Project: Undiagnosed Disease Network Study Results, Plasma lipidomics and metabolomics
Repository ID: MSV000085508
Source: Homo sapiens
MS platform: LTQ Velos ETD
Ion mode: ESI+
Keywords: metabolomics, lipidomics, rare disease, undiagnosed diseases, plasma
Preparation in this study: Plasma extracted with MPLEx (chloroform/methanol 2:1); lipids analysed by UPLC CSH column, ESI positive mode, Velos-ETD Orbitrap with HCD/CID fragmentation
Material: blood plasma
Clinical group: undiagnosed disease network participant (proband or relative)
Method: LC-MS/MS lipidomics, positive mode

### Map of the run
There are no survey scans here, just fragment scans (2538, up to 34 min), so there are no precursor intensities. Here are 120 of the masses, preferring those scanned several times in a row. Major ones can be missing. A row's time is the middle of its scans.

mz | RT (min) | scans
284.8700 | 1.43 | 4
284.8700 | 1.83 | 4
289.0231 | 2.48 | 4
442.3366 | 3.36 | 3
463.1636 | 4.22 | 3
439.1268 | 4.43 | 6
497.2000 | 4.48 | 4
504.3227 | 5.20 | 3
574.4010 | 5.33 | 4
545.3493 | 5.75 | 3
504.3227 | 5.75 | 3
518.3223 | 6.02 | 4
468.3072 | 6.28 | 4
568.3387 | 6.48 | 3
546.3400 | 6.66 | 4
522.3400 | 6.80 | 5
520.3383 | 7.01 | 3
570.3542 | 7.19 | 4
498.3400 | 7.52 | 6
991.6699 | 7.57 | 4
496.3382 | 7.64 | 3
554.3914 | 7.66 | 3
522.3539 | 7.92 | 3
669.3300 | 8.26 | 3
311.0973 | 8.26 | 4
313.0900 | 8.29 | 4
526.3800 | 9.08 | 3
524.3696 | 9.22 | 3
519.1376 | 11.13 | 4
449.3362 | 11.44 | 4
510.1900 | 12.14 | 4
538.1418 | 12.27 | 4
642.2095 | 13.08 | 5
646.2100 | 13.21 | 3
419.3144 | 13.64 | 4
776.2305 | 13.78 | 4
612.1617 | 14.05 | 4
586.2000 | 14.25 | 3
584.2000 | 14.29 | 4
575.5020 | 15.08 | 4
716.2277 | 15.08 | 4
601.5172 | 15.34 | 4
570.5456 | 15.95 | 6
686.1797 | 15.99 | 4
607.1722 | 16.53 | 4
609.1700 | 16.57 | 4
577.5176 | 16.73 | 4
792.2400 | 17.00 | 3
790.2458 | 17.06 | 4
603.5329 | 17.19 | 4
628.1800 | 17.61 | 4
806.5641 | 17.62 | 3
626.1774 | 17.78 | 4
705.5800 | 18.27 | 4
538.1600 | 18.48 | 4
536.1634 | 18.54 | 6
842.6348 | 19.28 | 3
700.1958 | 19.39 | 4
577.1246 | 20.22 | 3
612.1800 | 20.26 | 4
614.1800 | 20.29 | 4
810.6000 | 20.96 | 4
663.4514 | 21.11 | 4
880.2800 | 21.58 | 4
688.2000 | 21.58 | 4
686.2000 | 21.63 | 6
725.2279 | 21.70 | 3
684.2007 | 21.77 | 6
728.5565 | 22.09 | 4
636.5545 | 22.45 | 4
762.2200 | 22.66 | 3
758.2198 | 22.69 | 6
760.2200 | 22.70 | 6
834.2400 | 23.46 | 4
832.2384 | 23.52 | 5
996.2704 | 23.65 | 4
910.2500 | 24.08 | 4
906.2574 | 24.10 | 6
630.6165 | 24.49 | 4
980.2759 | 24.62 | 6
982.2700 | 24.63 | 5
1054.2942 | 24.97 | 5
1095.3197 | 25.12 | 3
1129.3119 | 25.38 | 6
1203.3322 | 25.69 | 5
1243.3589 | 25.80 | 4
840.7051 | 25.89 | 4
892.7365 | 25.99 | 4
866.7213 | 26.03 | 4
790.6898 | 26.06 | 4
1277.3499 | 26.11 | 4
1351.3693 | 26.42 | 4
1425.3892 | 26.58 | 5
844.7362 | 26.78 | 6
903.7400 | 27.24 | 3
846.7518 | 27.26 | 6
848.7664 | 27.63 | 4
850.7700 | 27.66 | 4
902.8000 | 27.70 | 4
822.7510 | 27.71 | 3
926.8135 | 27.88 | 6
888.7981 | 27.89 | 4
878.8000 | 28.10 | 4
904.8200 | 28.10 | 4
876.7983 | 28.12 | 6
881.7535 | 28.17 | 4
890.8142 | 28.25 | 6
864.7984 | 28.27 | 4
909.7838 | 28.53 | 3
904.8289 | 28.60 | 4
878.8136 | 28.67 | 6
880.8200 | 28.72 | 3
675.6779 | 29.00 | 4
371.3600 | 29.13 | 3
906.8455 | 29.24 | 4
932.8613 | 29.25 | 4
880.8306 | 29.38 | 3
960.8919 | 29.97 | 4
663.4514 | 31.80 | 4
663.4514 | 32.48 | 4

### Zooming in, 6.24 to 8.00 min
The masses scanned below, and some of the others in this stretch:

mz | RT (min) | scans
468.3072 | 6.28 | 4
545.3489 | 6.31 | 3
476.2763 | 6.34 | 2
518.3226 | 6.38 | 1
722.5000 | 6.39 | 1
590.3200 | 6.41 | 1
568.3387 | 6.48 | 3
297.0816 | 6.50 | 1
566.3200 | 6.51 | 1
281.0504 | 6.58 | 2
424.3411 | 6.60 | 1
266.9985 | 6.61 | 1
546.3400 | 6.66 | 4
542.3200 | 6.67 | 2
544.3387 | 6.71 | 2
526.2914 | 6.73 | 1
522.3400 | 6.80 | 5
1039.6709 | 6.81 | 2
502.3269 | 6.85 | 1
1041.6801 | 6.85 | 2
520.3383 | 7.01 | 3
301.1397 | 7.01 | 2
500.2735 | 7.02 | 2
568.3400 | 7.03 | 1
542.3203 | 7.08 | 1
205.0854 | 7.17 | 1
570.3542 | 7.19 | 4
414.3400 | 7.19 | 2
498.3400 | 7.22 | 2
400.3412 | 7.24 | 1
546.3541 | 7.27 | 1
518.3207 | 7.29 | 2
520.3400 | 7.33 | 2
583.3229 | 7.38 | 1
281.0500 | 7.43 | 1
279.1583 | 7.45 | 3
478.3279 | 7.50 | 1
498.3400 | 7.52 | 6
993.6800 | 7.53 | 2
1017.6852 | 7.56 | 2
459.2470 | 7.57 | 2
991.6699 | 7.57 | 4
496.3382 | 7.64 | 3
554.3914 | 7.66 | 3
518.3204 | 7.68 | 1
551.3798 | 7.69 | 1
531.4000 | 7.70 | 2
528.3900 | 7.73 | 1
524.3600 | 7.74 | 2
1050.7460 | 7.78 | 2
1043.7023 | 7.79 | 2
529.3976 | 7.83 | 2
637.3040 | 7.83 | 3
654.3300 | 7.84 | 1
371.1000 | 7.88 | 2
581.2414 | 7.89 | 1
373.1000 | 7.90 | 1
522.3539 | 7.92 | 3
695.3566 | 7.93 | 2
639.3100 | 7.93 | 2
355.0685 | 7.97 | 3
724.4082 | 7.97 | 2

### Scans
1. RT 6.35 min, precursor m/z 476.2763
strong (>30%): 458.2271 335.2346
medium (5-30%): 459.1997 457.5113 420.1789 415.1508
Ion formula C23H43NO7P+; adduct and structure open. A better scan would help confirm this. Some main peaks are unassigned, so the spectrum may be mixed.

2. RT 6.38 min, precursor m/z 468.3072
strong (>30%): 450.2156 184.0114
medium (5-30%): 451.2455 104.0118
Ion formula C22H47NO7P+; adduct and structure open. A better scan would help confirm this. Some main peaks are unassigned, so the spectrum may be mixed.

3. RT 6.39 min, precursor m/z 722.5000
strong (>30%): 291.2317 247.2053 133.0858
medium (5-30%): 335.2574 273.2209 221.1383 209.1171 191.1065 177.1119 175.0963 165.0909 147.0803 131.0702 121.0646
Tentatively CCCCCCCCCc1ccc(OCCOCCOCCOCCOCCOCCOCCOCCOCCOCCOCCO)cc1 or a related isomer (C37H68O12, [M+NH4]+). Confidence 0.53. Class: Phenol ethers.
Candidates for C37H68O12 [M+NH4]+, with the chance of each:
CCCCCCCCCc1ccc(OCCOCCOCCOCCOCCOCCOCCOCCOCCOCCOCCO)cc1, p=0.39
CCCCCCC(C)(C)c1ccc(OCCOCCOCCOCCOCCOCCOCCOCCOCCOCCOCCO)cc1, p=0.05
CCC(C)CCC(CC)c1ccc(OCCOCCOCCOCCOCCOCCOCCOCCOCCOCCOCCO)cc1, p=0.05
CCCCCC(C)(CC)c1ccc(OCCOCCOCCOCCOCCOCCOCCOCCOCCOCCOCCO)cc1, p=0.04
none of these, p=0.47
Annotated peaks:
335.2574 = C21H35O3+
291.2317 = C19H31O2+
273.2209 = C19H29O+
247.2053 = C17H27O+
221.1383 = C10H21O5+
209.1171 = C12H17O3+
191.1065 = C12H15O2+
177.1119 = C8H17O4+
175.0963 = C8H15O4+
165.0909 = C10H13O2+
147.0803 = C10H11O+
133.0858 = C6H13O3+
131.0702 = C6H11O3+
121.0646 = C8H9O+

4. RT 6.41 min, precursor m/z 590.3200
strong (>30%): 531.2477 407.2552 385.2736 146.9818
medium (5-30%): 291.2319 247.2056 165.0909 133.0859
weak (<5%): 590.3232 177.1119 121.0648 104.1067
Likely the lipid LPC 22:6 (C30H50NO7P, [M+Na]+). Confidence 0.76.
Annotated peaks:
590.3232 = C30H50NNaO7P+ (precursor)
531.2477 = C27H41NaO7P+ (C3H9N lost)
385.2736 = C25H37O3+
291.2319 = C19H31O2+
247.2056 = C17H27O+
165.0909 = C10H13O2+
146.9818 = C2H5NaO4P+
121.0648 = C8H9O+
104.1067 = C5H14NO+

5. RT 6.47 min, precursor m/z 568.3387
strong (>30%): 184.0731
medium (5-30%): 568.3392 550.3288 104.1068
Elutes with scan 4, and the two masses fit one molecule, C30H50NO7P, as [M+Na]+ there and [M+H]+ here. Likely the lipid LPC 22:6 (C30H50NO7P, [M+H]+). Confidence 0.84.
Annotated peaks:
568.3392 = C30H51NO7P+ (precursor)
550.3288 = C30H49NO6P+ (H2O lost)
184.0731 = C5H15NO4P+
104.1068 = C5H14NO+

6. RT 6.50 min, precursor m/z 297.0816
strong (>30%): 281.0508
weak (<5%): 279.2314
Reads as siloxane background ion. A better scan would help confirm this. Confidence 0.93.

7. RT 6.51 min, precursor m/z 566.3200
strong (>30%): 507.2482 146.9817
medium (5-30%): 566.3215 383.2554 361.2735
Likely the lipid LPC 20:4 (C28H50NO7P, [M+Na]+). Confidence 0.85.
Annotated peaks:
566.3215 = C28H50NNaO7P+ (precursor)
507.2482 = C25H41NaO7P+ (C3H9N lost)
361.2735 = C23H37O3+
146.9817 = C2H5NaO4P+

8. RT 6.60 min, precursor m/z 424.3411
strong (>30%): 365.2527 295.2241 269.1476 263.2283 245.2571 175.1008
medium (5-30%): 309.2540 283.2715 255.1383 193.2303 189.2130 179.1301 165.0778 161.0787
Best ion formula, uncertain: C25H46NO4+. A better scan would help confirm this.

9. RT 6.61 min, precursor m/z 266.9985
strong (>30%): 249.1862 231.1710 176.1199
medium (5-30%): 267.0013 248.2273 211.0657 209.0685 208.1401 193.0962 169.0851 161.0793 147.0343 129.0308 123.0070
No annotation.

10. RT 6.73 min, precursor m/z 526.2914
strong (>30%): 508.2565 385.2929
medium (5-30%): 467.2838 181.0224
Best ion formula, uncertain: C27H45NO7P+. A better scan would help confirm this. Confidence 0.71.
Annotated peaks:
508.2565 = C27H41O7P+•

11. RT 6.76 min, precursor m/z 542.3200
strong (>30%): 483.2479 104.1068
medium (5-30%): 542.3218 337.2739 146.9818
Ion C26H50NNaO7P+, likely [M+Na]+ of C26H50NO7P; structure open. Confidence 0.99. Class: Glycerophospholipids.
Annotated peaks:
542.3218 = C26H50NNaO7P+ (precursor)
483.2479 = C23H41NaO7P+ (C3H9N lost)
337.2739 = C21H37O3+
146.9818 = C2H5NaO4P+
104.1068 = C5H14NO+

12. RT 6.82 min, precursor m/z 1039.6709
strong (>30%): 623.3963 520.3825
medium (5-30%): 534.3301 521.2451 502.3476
Best ion formula, uncertain: C52H101N2O14P2+. A better scan would help confirm this. Some main peaks are unassigned, so the spectrum may be mixed.

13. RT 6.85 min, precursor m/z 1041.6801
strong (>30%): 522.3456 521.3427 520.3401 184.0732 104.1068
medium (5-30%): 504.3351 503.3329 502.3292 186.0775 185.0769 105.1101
Best ion formula, uncertain: C52H101N2O14P2+. What was isolated is the M+2 isotope of that ion. Confidence 0.53.

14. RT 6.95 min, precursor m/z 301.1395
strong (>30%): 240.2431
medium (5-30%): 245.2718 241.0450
Ion formula C16H22NaO4+; adduct and structure open. Another ion of the same compound would help confirm this.

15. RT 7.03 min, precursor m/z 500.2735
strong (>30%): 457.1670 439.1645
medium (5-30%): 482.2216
Ion formula C23H44NNaO7P+; adduct and structure open. A better scan would help confirm this. Some main peaks are unassigned, so the spectrum may be mixed.

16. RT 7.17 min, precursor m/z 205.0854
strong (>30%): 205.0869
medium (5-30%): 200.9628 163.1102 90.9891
Best ion formula, uncertain: C12H13O3+.

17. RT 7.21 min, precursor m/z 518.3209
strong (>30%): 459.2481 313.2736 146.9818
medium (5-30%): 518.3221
Tentatively the lipid LPC 16:0 (C24H50NO7P, [M+Na]+). Confidence 0.64.
Annotated peaks:
518.3221 = C24H50NNaO7P+ (precursor)
459.2481 = C21H41NaO7P+ (C3H9N lost)
313.2736 = C19H37O3+
146.9818 = C2H5NaO4P+

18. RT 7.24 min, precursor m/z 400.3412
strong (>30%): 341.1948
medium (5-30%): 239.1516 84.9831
Ion formula C23H46NO4+; adduct and structure open. Some main peaks are unassigned, so the spectrum may be mixed.

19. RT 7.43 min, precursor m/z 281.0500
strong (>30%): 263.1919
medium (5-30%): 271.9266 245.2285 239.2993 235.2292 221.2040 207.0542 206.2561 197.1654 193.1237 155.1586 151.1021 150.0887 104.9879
Best ion formula, uncertain: C20H10P+. May be an in-source fragment. Some main peaks are unassigned, so the spectrum may be mixed.

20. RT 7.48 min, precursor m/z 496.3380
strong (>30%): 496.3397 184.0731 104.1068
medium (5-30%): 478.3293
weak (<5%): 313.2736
[M+H]+ of LPC 16:0, C24H50NO7P (rule-based lipid annotation).
Annotated peaks:
496.3397 = C24H51NO7P+ (precursor)
478.3293 = C24H49NO6P+ (H2O lost)
313.2736 = C19H37O3+
184.0731 = C5H15NO4P+
104.1068 = C5H14NO+

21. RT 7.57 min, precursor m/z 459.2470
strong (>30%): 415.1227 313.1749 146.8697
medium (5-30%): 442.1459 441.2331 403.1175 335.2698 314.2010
Best ion formula, uncertain: C25H35N2O6+.

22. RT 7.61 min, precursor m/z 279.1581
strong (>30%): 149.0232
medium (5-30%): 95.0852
Tentatively Dibutyl phthalate, CCCCOC(=O)c1ccccc1C(=O)OCCCC or a related isomer (C16H22O4, [M+H]+). Confidence 0.52. Class: Benzene and substituted derivatives.
Annotated peaks:
149.0232 = C8H5O3+
95.0852 = C7H11+

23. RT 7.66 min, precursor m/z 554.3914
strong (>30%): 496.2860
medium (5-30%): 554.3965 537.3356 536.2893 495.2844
Best ion formula, uncertain: C26H57N3O7P+. A better scan would help confirm this. Some main peaks are unassigned, so the spectrum may be mixed.

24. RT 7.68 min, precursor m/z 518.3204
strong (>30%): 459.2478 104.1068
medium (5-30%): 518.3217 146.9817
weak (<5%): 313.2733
Comes out with scan 20, and the two masses fit one molecule, C24H50NO7P, as [M+H]+ there and [M+Na]+ here. Likely the lipid LPC 16:0 (C24H50NO7P, [M+Na]+). Confidence 0.73.
Annotated peaks:
518.3217 = C24H50NNaO7P+ (precursor)
459.2478 = C21H41NaO7P+ (C3H9N lost)
313.2733 = C19H37O3+
146.9817 = C2H5NaO4P+
104.1068 = C5H14NO+

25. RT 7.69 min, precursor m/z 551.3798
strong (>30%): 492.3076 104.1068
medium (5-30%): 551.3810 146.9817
Neutral losses: C3H9N to 492.3076. Fragments with one fitting formula: 104.1068 C5H14NO+. Commonly read as 104.1068 (choline), though other structures fit.

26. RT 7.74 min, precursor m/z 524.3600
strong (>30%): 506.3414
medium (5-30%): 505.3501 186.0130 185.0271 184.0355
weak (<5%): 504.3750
Best ion formula, uncertain: C26H53NO7P+. What was isolated is the M+2 isotope of that ion.

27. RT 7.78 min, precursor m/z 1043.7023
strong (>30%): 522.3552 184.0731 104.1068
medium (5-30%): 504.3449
Ion formula C52H105N2O14P2+; adduct and structure open. Confidence 0.99. Class: Glycerophospholipids.
Annotated peaks:
184.0731 = C5H15NO4P+
104.1068 = C5H14NO+

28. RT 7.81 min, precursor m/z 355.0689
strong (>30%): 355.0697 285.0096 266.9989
Reads as siloxane background ion. Confidence 0.95.

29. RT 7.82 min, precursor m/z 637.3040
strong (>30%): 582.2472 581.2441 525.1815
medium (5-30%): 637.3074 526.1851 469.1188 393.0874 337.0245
Best ion formula, uncertain: C33H51O8P2+. Confidence 0.58.
Candidates for C33H50O8P2 [M+H]+, with the chance of each:
CC(C)(C)c1ccc(OP2(=O)OCC3(CO2)COP(=O)(Oc2ccc(C(C)(C)C)cc2C(C)(C)C)OC3)c(C(C)(C)C)c1, p=0.47
none of these, p=0.53
Annotated peaks:
637.3074 = C33H51O8P2+ (precursor)
581.2441 = C29H43O8P2+ (C4H8 lost)
525.1815 = C25H35O8P2+
469.1188 = C21H27O8P2+

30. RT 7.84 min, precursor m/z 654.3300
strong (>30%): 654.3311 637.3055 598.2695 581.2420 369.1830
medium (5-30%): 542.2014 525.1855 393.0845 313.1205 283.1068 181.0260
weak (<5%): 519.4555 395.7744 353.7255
Best ion formula, uncertain: C33H54NO8P2+. A better scan would help confirm this. Confidence 0.77.
Annotated peaks:
654.3311 = C33H54NO8P2+ (precursor)
637.3055 = C33H51O8P2+ (NH3 lost)
598.2695 = C29H46NO8P2+ (C4H8 lost)
581.2420 = C29H43O8P2+ (C4H11N lost)
393.0845 = C15H23O8P2+
369.1830 = C19H30O5P+
313.1205 = C15H22O5P+
181.0260 = C5H10O5P+

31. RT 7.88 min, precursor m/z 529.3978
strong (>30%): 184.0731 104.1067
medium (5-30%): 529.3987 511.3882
Candidate ion formulas, none certain: C32H53N2O4+ 0.83; C25H58N2O7P+ 0.15. The first would be C32H52N2O4 as [M+H]+. Under C32H53N2O4+: fragments: 511.3882 C32H51N2O3+, 104.1067 C5H14NO+. Neutral losses: H2O to 511.3882.

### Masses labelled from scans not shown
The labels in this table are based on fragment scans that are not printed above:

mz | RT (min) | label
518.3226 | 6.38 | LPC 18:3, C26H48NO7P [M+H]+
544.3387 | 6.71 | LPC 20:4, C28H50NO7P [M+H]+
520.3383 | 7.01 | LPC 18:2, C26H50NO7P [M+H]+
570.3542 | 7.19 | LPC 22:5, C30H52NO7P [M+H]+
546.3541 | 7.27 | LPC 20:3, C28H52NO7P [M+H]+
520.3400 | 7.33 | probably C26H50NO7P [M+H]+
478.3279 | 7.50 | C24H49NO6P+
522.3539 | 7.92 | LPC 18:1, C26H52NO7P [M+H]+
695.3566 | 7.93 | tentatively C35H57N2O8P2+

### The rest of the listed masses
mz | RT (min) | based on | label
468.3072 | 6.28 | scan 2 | probably C22H47NO7P+ (the spectrum may be mixed)
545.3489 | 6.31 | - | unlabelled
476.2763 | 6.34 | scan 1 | probably C23H43NO7P+ (the spectrum may be mixed)
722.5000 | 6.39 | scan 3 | tentatively CCCCCCCCCc1ccc(OCCOCCOCCOCCOCCOCCOCCOCCOCCOCCOCCO)cc1 or an isomer, C37H68O12 [M+NH4]+, usually a lab contaminant
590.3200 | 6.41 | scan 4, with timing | probably [M+Na]+ of the molecule that gives 568.3387 (likely LPC 22:6)
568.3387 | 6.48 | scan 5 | likely LPC 22:6, C30H50NO7P [M+H]+
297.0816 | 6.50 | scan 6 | probably a siloxane background ion
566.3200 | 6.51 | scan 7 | likely LPC 20:4, C28H50NO7P [M+Na]+
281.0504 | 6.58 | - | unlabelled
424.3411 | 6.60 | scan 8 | tentatively C25H46NO4+
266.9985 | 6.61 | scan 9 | unlabelled
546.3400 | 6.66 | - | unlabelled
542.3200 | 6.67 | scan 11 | probably C26H50NO7P [M+Na]+
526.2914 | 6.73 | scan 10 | tentatively C27H45NO7P+
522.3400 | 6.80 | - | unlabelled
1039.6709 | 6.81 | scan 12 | tentatively C52H101N2O14P2+ (the spectrum may be mixed)
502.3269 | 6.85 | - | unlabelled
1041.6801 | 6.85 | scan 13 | perhaps an isotope peak of C52H101N2O14P2+
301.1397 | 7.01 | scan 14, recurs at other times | probably C16H22NaO4+ (perhaps background, or a peak's tail)
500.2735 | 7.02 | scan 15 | probably C23H44NNaO7P+ (the spectrum may be mixed)
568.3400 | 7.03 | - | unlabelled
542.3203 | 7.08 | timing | probably [M+Na]+ of the molecule that gives 520.3383 (LPC 18:2)
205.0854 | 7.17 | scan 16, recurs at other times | tentatively C12H13O3+ (perhaps background, or a peak's tail)
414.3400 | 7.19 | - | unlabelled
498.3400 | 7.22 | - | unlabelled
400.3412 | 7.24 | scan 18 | probably C23H46NO4+ (the spectrum may be mixed)
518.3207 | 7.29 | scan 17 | tentatively LPC 16:0, C24H50NO7P [M+Na]+
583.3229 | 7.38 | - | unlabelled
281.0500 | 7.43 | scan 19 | tentatively C20H10P+ (the spectrum may be mixed)
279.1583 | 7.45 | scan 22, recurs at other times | tentatively Dibutyl phthalate or an isomer, C16H22O4 [M+H]+, usually a lab contaminant (perhaps background, or a peak's tail)
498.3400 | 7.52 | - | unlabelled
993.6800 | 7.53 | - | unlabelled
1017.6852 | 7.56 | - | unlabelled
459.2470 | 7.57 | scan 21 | tentatively C25H35N2O6+
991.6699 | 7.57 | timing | probably [2M+H]+ of the molecule that gives 496.3382 (LPC 16:0)
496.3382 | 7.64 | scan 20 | LPC 16:0, C24H50NO7P [M+H]+
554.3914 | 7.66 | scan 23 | tentatively C26H57N3O7P+ (the spectrum may be mixed)
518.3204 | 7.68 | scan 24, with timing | probably [M+Na]+ of the molecule that gives 496.3382 (LPC 16:0)
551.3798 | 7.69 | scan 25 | unlabelled
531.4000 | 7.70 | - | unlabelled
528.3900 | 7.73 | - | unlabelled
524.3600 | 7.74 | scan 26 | perhaps an isotope peak of C26H53NO7P+
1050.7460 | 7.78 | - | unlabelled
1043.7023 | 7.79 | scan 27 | C52H105N2O14P2+
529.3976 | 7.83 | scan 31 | unlabelled
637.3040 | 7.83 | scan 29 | tentatively C33H51O8P2+
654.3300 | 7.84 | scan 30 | tentatively C33H54NO8P2+
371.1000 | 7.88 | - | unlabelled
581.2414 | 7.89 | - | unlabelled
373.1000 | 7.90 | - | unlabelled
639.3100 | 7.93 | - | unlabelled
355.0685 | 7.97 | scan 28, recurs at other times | probably a siloxane background ion (perhaps background, or a peak's tail)
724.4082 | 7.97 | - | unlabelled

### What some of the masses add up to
- At 6.48 min, 2 masses probably come from one molecule, likely LPC 22:6 (C30H50NO7P): 568.3387 [M+H]+ and 590.3200 [M+Na]+.
- At 7.01 min, 2 masses probably come from one molecule, LPC 18:2 (C26H50NO7P): 520.3383 [M+H]+ and 542.3203 [M+Na]+.
- At 7.64 min, 3 masses probably come from one molecule, LPC 16:0 (C24H50NO7P): 496.3382 [M+H]+, 518.3204 [M+Na]+ and 991.6699 [2M+H]+.